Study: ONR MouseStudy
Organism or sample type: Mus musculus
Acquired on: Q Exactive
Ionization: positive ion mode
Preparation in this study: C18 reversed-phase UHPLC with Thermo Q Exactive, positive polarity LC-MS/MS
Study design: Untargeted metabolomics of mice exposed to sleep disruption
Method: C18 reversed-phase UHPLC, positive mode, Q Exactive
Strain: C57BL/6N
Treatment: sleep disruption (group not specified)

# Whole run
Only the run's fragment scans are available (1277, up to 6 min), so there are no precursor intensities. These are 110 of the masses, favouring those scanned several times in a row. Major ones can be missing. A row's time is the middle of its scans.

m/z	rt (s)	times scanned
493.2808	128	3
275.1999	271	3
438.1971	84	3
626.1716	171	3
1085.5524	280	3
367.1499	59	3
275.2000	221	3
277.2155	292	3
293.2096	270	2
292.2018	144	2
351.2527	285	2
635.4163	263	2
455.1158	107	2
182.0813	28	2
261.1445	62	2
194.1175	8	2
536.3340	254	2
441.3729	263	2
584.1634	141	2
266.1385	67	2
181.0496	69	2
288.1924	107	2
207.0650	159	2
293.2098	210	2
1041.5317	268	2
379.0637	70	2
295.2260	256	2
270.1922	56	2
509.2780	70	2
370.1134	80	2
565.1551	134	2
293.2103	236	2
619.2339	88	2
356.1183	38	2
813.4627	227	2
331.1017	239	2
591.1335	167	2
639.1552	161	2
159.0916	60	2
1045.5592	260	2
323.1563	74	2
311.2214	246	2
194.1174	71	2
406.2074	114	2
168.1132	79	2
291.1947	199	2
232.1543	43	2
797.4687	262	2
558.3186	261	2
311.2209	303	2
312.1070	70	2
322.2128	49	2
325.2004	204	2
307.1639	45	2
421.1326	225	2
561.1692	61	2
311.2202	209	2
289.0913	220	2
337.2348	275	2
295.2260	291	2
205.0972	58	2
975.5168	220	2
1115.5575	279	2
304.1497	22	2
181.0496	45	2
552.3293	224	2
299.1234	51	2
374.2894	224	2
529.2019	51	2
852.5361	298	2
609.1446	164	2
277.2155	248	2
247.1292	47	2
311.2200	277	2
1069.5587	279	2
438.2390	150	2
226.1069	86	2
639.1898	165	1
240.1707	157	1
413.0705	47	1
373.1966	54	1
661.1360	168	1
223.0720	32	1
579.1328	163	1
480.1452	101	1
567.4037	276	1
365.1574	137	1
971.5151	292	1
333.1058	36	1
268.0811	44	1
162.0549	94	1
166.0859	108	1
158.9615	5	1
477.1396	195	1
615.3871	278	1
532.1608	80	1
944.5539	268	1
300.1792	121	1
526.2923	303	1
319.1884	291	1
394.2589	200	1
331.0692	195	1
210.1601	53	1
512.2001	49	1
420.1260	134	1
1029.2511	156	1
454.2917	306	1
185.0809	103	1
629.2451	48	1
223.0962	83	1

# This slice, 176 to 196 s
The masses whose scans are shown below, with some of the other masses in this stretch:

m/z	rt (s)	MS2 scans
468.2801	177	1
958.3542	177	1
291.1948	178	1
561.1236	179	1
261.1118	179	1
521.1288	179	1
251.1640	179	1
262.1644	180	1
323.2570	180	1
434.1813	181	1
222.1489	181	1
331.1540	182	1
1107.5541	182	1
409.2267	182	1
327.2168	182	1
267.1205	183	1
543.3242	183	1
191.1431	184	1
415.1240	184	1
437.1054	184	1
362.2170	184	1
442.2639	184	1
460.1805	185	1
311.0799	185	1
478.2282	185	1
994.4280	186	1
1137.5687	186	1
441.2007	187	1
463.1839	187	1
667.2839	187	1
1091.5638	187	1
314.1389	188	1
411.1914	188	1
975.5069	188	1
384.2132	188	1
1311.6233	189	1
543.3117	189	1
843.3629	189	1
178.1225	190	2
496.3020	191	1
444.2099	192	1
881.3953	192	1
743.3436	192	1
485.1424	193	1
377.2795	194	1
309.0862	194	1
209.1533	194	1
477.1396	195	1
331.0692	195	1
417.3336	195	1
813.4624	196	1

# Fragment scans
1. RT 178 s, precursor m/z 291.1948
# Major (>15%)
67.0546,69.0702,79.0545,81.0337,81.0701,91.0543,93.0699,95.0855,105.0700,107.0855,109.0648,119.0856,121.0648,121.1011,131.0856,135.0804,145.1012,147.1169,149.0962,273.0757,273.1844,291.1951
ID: The ion is C18H27O3+. (p = 1.00).
Annotated peaks: 67.0546 C5H7+; 69.0702 C5H9+; 79.0545 C6H7+; 81.0337 C5H5O+; 81.0701 C6H9+; 91.0543 C7H7+; 93.0699 C7H9+; 95.0855 C7H11+; 105.0700 C8H9+; 107.0855 C8H11+; 109.0648 C7H9O+; 119.0856 C9H11+; 121.0648 C8H9O+; 121.1011 C9H13+; 131.0856 C10H11+; 135.0804 C9H11O+; 145.1012 C11H13+; 147.1169 C11H15+; 149.0962 C10H13O+; 273.1844 C18H25O2+; 291.1951 precursor

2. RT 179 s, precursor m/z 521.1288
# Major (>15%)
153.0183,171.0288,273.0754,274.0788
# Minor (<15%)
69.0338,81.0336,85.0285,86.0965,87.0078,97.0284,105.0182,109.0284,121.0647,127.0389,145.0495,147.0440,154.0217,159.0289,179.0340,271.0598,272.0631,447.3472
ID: The ion is C24H25O13+. (p = 1.00).
Annotated peaks: 85.0285 C4H5O2+; 109.0284 C6H5O2+; 127.0389 C6H7O3+; 147.0440 C9H7O2+; 153.0183 C7H5O4+; 171.0288 C7H7O5+; 271.0598 C15H11O5+; 273.0754 C15H13O5+

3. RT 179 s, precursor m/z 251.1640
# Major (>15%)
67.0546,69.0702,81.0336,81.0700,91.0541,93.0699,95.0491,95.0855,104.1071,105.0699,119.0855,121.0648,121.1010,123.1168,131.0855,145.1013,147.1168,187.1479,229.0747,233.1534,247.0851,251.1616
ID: The ion is C15H23O3+. (p = 1.00).
Annotated peaks: 67.0546 C5H7+; 69.0702 C5H9+; 81.0336 C5H5O+; 81.0700 C6H9+; 91.0541 C7H7+; 93.0699 C7H9+; 95.0491 C6H7O+; 95.0855 C7H11+; 105.0699 C8H9+; 119.0855 C9H11+; 121.0648 C8H9O+; 121.1010 C9H13+; 123.1168 C9H15+; 131.0855 C10H11+; 145.1013 C11H13+; 147.1168 C11H15+; 187.1479 C14H19+; 233.1534 C15H21O2+; 251.1616 precursor

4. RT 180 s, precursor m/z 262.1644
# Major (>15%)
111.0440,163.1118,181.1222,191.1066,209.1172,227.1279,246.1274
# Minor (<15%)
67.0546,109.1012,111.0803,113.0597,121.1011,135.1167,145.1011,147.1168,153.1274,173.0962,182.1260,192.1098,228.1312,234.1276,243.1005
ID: Likely formula C12H20O5 ([M+NH4]+, ion C12H24NO5+). (p = 0.98).
Annotated peaks: 67.0546 C5H7+; 109.1012 C8H13+; 111.0440 C6H7O2+; 111.0803 C7H11O+; 113.0597 C6H9O2+; 121.1011 C9H13+; 135.1167 C10H15+; 145.1011 C11H13+; 147.1168 C11H15+; 153.1274 C10H17O+; 163.1118 C11H15O+; 173.0962 C12H13O+; 181.1222 C11H17O2+; 191.1066 C12H15O2+; 209.1172 C12H17O3+; 227.1279 C12H19O4+

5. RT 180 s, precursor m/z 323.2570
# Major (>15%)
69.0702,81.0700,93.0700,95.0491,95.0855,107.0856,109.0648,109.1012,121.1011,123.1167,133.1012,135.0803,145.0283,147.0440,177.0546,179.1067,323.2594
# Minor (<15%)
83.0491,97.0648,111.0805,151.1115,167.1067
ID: The ion is C20H35O3+. (p = 1.00).
Annotated peaks: 69.0702 C5H9+; 81.0700 C6H9+; 83.0491 C5H7O+; 93.0700 C7H9+; 95.0491 C6H7O+; 95.0855 C7H11+; 97.0648 C6H9O+; 107.0856 C8H11+; 109.0648 C7H9O+; 109.1012 C8H13+; 111.0805 C7H11O+; 121.1011 C9H13+; 123.1167 C9H15+; 133.1012 C10H13+; 135.0803 C9H11O+; 151.1115 C10H15O+; 167.1067 C10H15O2+; 179.1067 C11H15O2+; 323.2594 precursor

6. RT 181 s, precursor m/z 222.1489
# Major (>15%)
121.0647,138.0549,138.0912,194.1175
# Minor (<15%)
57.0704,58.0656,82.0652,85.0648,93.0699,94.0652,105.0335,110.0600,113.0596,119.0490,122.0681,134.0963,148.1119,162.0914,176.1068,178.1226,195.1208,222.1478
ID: Neutral formula C13H19NO2 ([M+H]+); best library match C5:0 Tyramine, SMILES CCCCC(=O)NCCc1ccc(O)cc1.
Annotated peaks: 57.0704 C4H9+ from *CCCC; 58.0656 C3H8N+; 82.0652 C5H8N+; 85.0648 C5H9O+ from *C(=O)CCCC; 93.0699 C7H9+; 94.0652 C6H8N+; 105.0335 C7H5O+; 110.0600 C6H8NO+; 113.0596 C6H9O2+; 119.0490 C8H7O+; 121.0647 C8H9O+ from *CCc1ccc(O)cc1; 134.0963 C9H12N+; 138.0549 C7H8NO2+; 138.0912 C8H12NO+ from *NCCc1ccc(O)cc1; 148.1119 C10H14N+; 162.0914 C10H12NO+; 176.1068 C11H14NO+; 178.1226 C11H16NO+; 194.1175 C11H16NO2+; 222.1478 precursor

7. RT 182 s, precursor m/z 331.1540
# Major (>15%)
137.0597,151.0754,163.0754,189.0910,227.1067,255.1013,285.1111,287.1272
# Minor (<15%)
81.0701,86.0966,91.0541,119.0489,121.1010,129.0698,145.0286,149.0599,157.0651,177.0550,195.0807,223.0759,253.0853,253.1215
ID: Precursor ion composition C19H23O5+; no structure assigned.
Annotated peaks: 81.0701 C6H9+; 91.0541 C7H7+; 119.0489 C8H7O+; 121.1010 C9H13+; 129.0698 C10H9+; 137.0597 C8H9O2+; 145.0286 C9H5O2+; 149.0599 C9H9O2+; 151.0754 C9H11O2+; 157.0651 C11H9O+; 163.0754 C10H11O2+; 177.0550 C10H9O3+; 189.0910 C12H13O2+; 195.0807 C14H11O+; 227.1067 C15H15O2+; 253.0853 C16H13O3+; 253.1215 C17H17O2+; 255.1013 C16H15O3+; 285.1111 C17H17O4+; 287.1272 C17H19O4+

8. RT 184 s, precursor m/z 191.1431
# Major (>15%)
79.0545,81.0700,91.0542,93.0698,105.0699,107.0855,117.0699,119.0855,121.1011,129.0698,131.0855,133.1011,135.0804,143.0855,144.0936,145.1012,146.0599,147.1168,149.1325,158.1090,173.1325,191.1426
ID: The ion is C13H19O+. (p = 1.00).
Annotated peaks: 79.0545 C6H7+; 81.0700 C6H9+; 91.0542 C7H7+; 93.0698 C7H9+; 105.0699 C8H9+; 107.0855 C8H11+; 117.0699 C9H9+; 119.0855 C9H11+; 121.1011 C9H13+; 129.0698 C10H9+; 131.0855 C10H11+; 133.1011 C10H13+; 135.0804 C9H11O+; 143.0855 C11H11+; 144.0936 C11H12+•; 145.1012 C11H13+; 147.1168 C11H15+; 149.1325 C11H17+; 158.1090 C12H14+•; 173.1325 C13H17+; 191.1426 precursor

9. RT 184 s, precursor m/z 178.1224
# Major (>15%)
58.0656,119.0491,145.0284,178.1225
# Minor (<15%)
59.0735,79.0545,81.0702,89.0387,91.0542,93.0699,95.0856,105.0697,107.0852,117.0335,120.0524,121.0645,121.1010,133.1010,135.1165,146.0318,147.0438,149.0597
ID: The ion is C11H16NO+. (p = 1.00).
Chance of each structure for C11H16NO [M]+: (2-formylphenyl)methyl-trimethylazanium, C[N+](C)(C)Cc1ccccc1C=O, p=16%; trimethyl(phenacyl)azanium, C[N+](C)(C)CC(=O)c1ccccc1, p=9%; (3-formylphenyl)methyl-trimethylazanium, C[N+](C)(C)Cc1cccc(C=O)c1, p=6%; not listed, p=69%
Annotated peaks: 58.0656 C3H8N+; 89.0387 C7H5+; 91.0542 C7H7+; 93.0699 C7H9+; 107.0852 C8H11+; 119.0491 C8H7O+; 121.1010 C9H13+; 133.1010 C10H13+; 135.1165 C10H15+; 178.1225 precursor

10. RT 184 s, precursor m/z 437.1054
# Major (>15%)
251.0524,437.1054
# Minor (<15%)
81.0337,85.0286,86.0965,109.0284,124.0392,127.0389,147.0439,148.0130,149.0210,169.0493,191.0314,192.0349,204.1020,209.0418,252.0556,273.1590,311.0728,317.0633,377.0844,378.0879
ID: Likely formula C18H22O11 ([M+Na]+, ion C18H22NaO11+). (p = 0.99).
Annotated peaks: 81.0337 C5H5O+; 85.0286 C4H5O2+; 109.0284 C6H5O2+; 127.0389 C6H7O3+; 147.0439 C9H7O2+; 148.0130 C6H5NaO3+•; 149.0210 C6H6NaO3+; 169.0493 C8H9O4+; 191.0314 C8H8NaO4+; 209.0418 C8H10NaO5+; 251.0524 C10H12NaO6+; 311.0728 C12H16NaO8+; 317.0633 C14H14NaO7+; 377.0844 C16H18NaO9+; 437.1054 precursor

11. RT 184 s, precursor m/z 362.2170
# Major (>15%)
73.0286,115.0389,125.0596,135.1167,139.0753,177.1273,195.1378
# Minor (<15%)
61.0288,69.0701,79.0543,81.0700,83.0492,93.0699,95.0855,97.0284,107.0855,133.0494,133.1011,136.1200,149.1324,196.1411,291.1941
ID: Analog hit: 2-[2-[(Z)-pent-2-enyl]-3-[3,4,5-trihydroxy-6-(hydroxymethyl)oxan-2-yl]oxycyclopentyl]acetic acid | CCC=CCC1C(CC(=O)O)CCC1OC1OC(CO)C(O)C(O)C1O | [M+NH4]+ | delta -30.0106 | -CH2O. Likely C17H28O7, observed as [M+NH4]+. The formula is firmer than the structure.
Annotated peaks: 61.0288 C2H5O2+; 69.0701 C5H9+; 79.0543 C6H7+; 81.0700 C6H9+; 83.0492 C5H7O+; 93.0699 C7H9+; 95.0855 C7H11+; 97.0284 C5H5O2+; 107.0855 C8H11+; 115.0389 C5H7O3+; 125.0596 C7H9O2+; 133.1011 C10H13+; 135.1167 C10H15+; 139.0753 C8H11O2+; 149.1324 C11H17+; 177.1273 C12H17O+; 195.1378 C12H19O2+

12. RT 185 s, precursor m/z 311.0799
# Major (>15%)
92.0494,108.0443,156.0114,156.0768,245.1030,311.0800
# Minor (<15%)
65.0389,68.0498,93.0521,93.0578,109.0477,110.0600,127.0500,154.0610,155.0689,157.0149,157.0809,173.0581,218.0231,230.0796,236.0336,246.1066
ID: [M+H]+ of Sulfadimethoxine (C12H14N4O4S); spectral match. n1c(OC)cc(NS(=O)(=O)c2ccc(N)cc2)nc1OC Alternative with the same formula: Sulfadoxine (COc1ncnc(NS(=O)(=O)c2ccc(N)cc2)c1OC).
Annotated peaks: 65.0389 C5H5+; 92.0494 C6H6N+; 108.0443 C6H6NO+; 110.0600 C6H8NO+; 127.0500 C5H7N2O2+; 154.0610 C6H8N3O2+; 156.0114 C6H6NO2S+; 156.0768 C6H10N3O2+; 218.0231 C6H8N3O4S+; 245.1030 C12H13N4O2+; 311.0800 precursor

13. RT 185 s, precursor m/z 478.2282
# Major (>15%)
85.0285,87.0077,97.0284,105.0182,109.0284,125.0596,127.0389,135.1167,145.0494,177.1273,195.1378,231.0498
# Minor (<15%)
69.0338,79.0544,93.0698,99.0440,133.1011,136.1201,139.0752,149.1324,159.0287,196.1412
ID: Likely formula C21H32O11 ([M+NH4]+, ion C21H36NO11+). (p = 0.99).
Chance of each structure for C21H32O11 [M+NH4]+: CCC=CCC1C(CC(=O)O)CCC1OC1OC(COC(=O)CC(=O)O)C(O)C(O)C1O (in silico), p=12%; not listed, p=88%
Annotated peaks: 69.0338 C4H5O+; 79.0544 C6H7+; 85.0285 C4H5O2+; 87.0077 C3H3O3+; 93.0698 C7H9+; 97.0284 C5H5O2+; 99.0440 C5H7O2+; 105.0182 C3H5O4+; 109.0284 C6H5O2+; 125.0596 C7H9O2+; 127.0389 C6H7O3+; 133.1011 C10H13+; 135.1167 C10H15+; 139.0752 C8H11O2+; 145.0494 C6H9O4+; 149.1324 C11H17+; 159.0287 C6H7O5+; 177.1273 C12H17O+; 195.1378 C12H19O2+; 231.0498 C9H11O7+

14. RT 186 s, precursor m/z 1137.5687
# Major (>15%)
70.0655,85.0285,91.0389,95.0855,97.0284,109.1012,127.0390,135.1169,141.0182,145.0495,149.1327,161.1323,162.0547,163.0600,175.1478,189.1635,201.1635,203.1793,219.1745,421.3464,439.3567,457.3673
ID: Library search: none. No formula scored well. Fragments with one fitting formula: 161.1323 C12H17+, 149.1327 C11H17+, 135.1169 C10H15+, 109.1012 C8H13+, 95.0855 C7H11+, 91.0389 C3H7O3+, 85.0285 C4H5O2+, 70.0655 C4H8N+. Commonly read as 70.0655 (proline immonium), though other structures fit.

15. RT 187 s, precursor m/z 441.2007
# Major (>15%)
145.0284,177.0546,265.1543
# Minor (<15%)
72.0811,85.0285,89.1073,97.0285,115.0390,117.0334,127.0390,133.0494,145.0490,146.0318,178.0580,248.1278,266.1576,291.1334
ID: Neutral formula C24H28N2O6 ([M+H]+); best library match Diferuloyl putrescine, SMILES COc1cc(C=CC(=O)NCCCCNC(=O)C=Cc2ccc(O)c(OC)c2)ccc1O.
Annotated peaks: 117.0334 C8H5O+; 145.0284 C9H5O2+; 177.0546 C10H9O3+ feruloyl acylium; 248.1278 C14H18NO3+ from *CCCCNC(=O)C=Cc1ccc(O)c(OC)c1; 265.1543 C14H21N2O3+ from *NCCCCNC(=O)C=Cc1ccc(O)c(OC)c1; 291.1334 C15H19N2O4+ from *C(=O)NCCCCNC(=O)C=Cc1ccc(O)c(OC)c1

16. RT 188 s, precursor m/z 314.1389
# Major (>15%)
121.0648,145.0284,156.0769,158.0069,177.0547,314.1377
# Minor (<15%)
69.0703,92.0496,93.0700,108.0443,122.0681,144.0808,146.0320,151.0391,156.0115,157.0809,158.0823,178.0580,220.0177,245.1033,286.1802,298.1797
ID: Tentative: feruloyltyramine (C18H19NO4, [M+H]+), COc1cc(C=CC(O)=NCCc2ccc(O)cc2)ccc1O, or a close isomer.
Annotated peaks: 93.0700 C7H9+; 121.0648 C8H9O+; 145.0284 C9H5O2+; 177.0547 C10H9O3+; 314.1377 precursor

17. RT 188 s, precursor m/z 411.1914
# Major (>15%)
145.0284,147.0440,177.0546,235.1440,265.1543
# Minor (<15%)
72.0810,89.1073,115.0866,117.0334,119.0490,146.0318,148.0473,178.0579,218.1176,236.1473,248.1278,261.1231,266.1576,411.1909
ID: Likely COc1cc(C=CC(=O)NCCCCNC(=O)C=Cc2ccc(O)cc2)ccc1O (C23H26N2O5, [M+H]+). (p = 0.72).
Chance of each structure for C23H26N2O5 [M+H]+: COc1cc(C=CC(=O)NCCCCNC(=O)C=Cc2ccc(O)cc2)ccc1O, p=72%; Coumaroyl feruloylputrescine, COc1cc(C=CC(=O)N(CCCCN)C(=O)C=Cc2ccc(O)cc2)ccc1O, p=4%; not listed, p=24%
Annotated peaks: 145.0284 C9H5O2+; 147.0440 C9H7O2+ coumaroyl acylium; 177.0546 C10H9O3+ feruloyl acylium; 218.1176 C13H16NO2+ from *CCCCNC(=O)C=Cc1ccc(O)cc1; 235.1440 C13H19N2O2+ from *NCCCCNC(=O)C=Cc1ccc(O)cc1; 265.1543 C14H21N2O3+; 411.1909 precursor

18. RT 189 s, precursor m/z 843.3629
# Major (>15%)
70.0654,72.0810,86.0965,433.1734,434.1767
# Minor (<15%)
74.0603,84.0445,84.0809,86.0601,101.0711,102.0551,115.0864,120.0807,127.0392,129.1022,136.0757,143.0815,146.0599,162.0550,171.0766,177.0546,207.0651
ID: Appears at about the same time as scan 17, and together they fit one molecule, C23H26N2O5, as [M+H]+ there and [2M+Na]+ here. Without that clue: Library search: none. No formula scored well. Fragments with one fitting formula: 120.0807 C8H10N+, 101.0711 C4H9N2O+, 86.0965 C5H12N+, 86.0601 C4H8NO+, 84.0809 C5H10N+, 84.0445 C4H6NO+, 72.0810 C4H10N+, 70.0654 C4H8N+. Commonly read as 86.0965 (leucine or isoleucine immonium), 70.0654 (proline immonium), though other structures fit.

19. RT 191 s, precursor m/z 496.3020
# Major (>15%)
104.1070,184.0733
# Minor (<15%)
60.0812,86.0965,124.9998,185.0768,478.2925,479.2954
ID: Lipid PC 15:0 (C23H46NO8P, [M+H]+); chains and positions are not fixed. (p = 0.95).
Annotated peaks: 86.0965 C5H12N+; 104.1070 C5H14NO+; 124.9998 C2H6O4P+; 184.0733 C5H15NO4P+

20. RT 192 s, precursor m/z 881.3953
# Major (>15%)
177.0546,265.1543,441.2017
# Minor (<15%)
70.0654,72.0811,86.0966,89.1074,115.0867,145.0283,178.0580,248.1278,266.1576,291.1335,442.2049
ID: The ion is C48H57N4O12+. (p = 0.97).
Annotated peaks: 70.0654 C4H8N+; 145.0283 C9H5O2+; 177.0546 C10H9O3+; 248.1278 C14H18NO3+; 265.1543 C14H21N2O3+; 291.1335 C15H19N2O4+; 441.2017 C24H29N2O6+

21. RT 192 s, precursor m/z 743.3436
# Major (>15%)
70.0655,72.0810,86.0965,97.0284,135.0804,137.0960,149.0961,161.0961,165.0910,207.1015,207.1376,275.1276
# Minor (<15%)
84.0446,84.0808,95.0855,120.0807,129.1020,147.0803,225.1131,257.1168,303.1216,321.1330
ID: Formula only (level 4): ion C31H55N2O18+; adduct uncertain.
Annotated peaks: 70.0655 C4H8N+; 72.0810 C4H10N+; 84.0446 C4H6NO+; 84.0808 C5H10N+; 86.0965 C5H12N+; 95.0855 C7H11+; 97.0284 C5H5O2+; 120.0807 C8H10N+; 129.1020 C6H13N2O+; 135.0804 C9H11O+; 137.0960 C9H13O+; 147.0803 C10H11O+; 149.0961 C10H13O+; 161.0961 C11H13O+; 165.0910 C10H13O2+; 207.1015 C12H15O3+; 207.1376 C13H19O2+; 225.1131 C12H17O4+; 257.1168 C16H17O3+; 275.1276 C16H19O4+; 303.1216 C17H19O5+; 321.1330 C17H21O6+

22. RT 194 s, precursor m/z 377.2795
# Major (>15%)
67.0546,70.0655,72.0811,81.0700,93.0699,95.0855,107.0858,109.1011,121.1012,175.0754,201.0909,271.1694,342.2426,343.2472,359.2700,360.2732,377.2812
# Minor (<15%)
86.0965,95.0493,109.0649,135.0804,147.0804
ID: Tentative composition C22H37N2O3+. (p = 0.80).
Annotated peaks: 67.0546 C5H7+; 70.0655 C4H8N+; 72.0811 C4H10N+; 81.0700 C6H9+; 86.0965 C5H12N+; 93.0699 C7H9+; 95.0493 C6H7O+; 95.0855 C7H11+; 107.0858 C8H11+; 109.0649 C7H9O+; 109.1011 C8H13+; 121.1012 C9H13+; 135.0804 C9H11O+; 147.0804 C10H11O+; 175.0754 C11H11O2+; 201.0909 C13H13O2+; 342.2426 C22H32NO2+; 359.2700 C22H35N2O2+; 377.2812 precursor

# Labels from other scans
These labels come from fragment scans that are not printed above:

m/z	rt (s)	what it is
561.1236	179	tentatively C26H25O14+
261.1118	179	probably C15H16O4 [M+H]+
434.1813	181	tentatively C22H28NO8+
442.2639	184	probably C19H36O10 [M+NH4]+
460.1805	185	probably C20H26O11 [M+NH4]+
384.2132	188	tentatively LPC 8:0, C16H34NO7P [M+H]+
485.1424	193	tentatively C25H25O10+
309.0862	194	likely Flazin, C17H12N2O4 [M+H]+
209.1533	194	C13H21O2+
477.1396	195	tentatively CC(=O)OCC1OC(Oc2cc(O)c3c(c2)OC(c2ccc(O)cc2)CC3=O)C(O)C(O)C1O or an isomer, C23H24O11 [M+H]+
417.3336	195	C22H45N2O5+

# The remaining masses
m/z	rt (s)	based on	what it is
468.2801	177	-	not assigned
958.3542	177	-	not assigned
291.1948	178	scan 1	C18H27O3+
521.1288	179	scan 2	C24H25O13+
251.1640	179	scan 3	C15H23O3+
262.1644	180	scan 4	probably C12H20O5 [M+NH4]+
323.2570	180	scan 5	C20H35O3+
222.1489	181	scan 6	putatively C5:0 Tyramine, C13H19NO2 [M+H]+
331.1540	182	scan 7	C19H23O5+
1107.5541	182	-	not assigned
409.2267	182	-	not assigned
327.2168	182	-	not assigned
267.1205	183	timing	probably [M+Na]+ of the molecule that gives 262.1644 (C12H20O5)
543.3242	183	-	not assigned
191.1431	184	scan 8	C13H19O+
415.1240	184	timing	probably [M+H]+ of the molecule that gives 437.1054 (C18H22O11)
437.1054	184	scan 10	probably C18H22O11 [M+Na]+
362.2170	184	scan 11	probably C17H28O7 [M+NH4]+
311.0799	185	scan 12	putatively Sulfadimethoxine or an isomer, C12H14N4O4S [M+H]+, often an added standard
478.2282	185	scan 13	probably C21H32O11 [M+NH4]+
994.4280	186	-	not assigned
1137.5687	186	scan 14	not assigned
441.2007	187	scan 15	putatively Diferuloyl putrescine, C24H28N2O6 [M+H]+
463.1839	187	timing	probably [M+Na]+ of the molecule that gives 441.2007 (putatively Diferuloyl putrescine)
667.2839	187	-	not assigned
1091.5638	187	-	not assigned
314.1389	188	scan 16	tentatively feruloyltyramine or an isomer, C18H19NO4 [M+H]+
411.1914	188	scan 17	likely COc1cc(C=CC(=O)NCCCCNC(=O)C=Cc2ccc(O)cc2)ccc1O, C23H26N2O5 [M+H]+
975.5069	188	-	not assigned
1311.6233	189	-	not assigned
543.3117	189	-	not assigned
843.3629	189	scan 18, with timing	probably [2M+Na]+ of the molecule that gives 411.1914 (C23H26N2O5)
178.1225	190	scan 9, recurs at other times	C11H16NO+ (perhaps background, or a peak's tail)
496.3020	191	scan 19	PC 15:0, C23H46NO8P [M+H]+
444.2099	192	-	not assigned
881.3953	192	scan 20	C48H57N4O12+
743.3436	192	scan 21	C31H55N2O18+
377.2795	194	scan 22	tentatively C22H37N2O3+
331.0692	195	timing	probably [M+Na]+ of the molecule that gives 309.0862 (likely Flazin)
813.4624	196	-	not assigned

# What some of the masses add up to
- At 180 s, 2 masses probably come from one molecule, C12H20O5: 262.1644 [M+NH4]+ and 267.1205 [M+Na]+.
- At 184 s, 2 masses probably come from one molecule, C18H22O11: 437.1054 [M+Na]+ and 415.1240 [M+H]+.
- At 187 s, 2 masses probably come from one molecule, putatively Diferuloyl putrescine (C24H28N2O6): 441.2007 [M+H]+ and 463.1839 [M+Na]+.
- At 188 s, 2 masses probably come from one molecule, likely COc1cc(C=CC(=O)NCCCCNC(=O)C=Cc2ccc(O)cc2)ccc1O (C23H26N2O5): 411.1914 [M+H]+ and 843.3629 [2M+Na]+.
- At 194 s, 2 masses probably come from one molecule, likely Flazin (C17H12N2O4): 309.0862 [M+H]+ and 331.0692 [M+Na]+.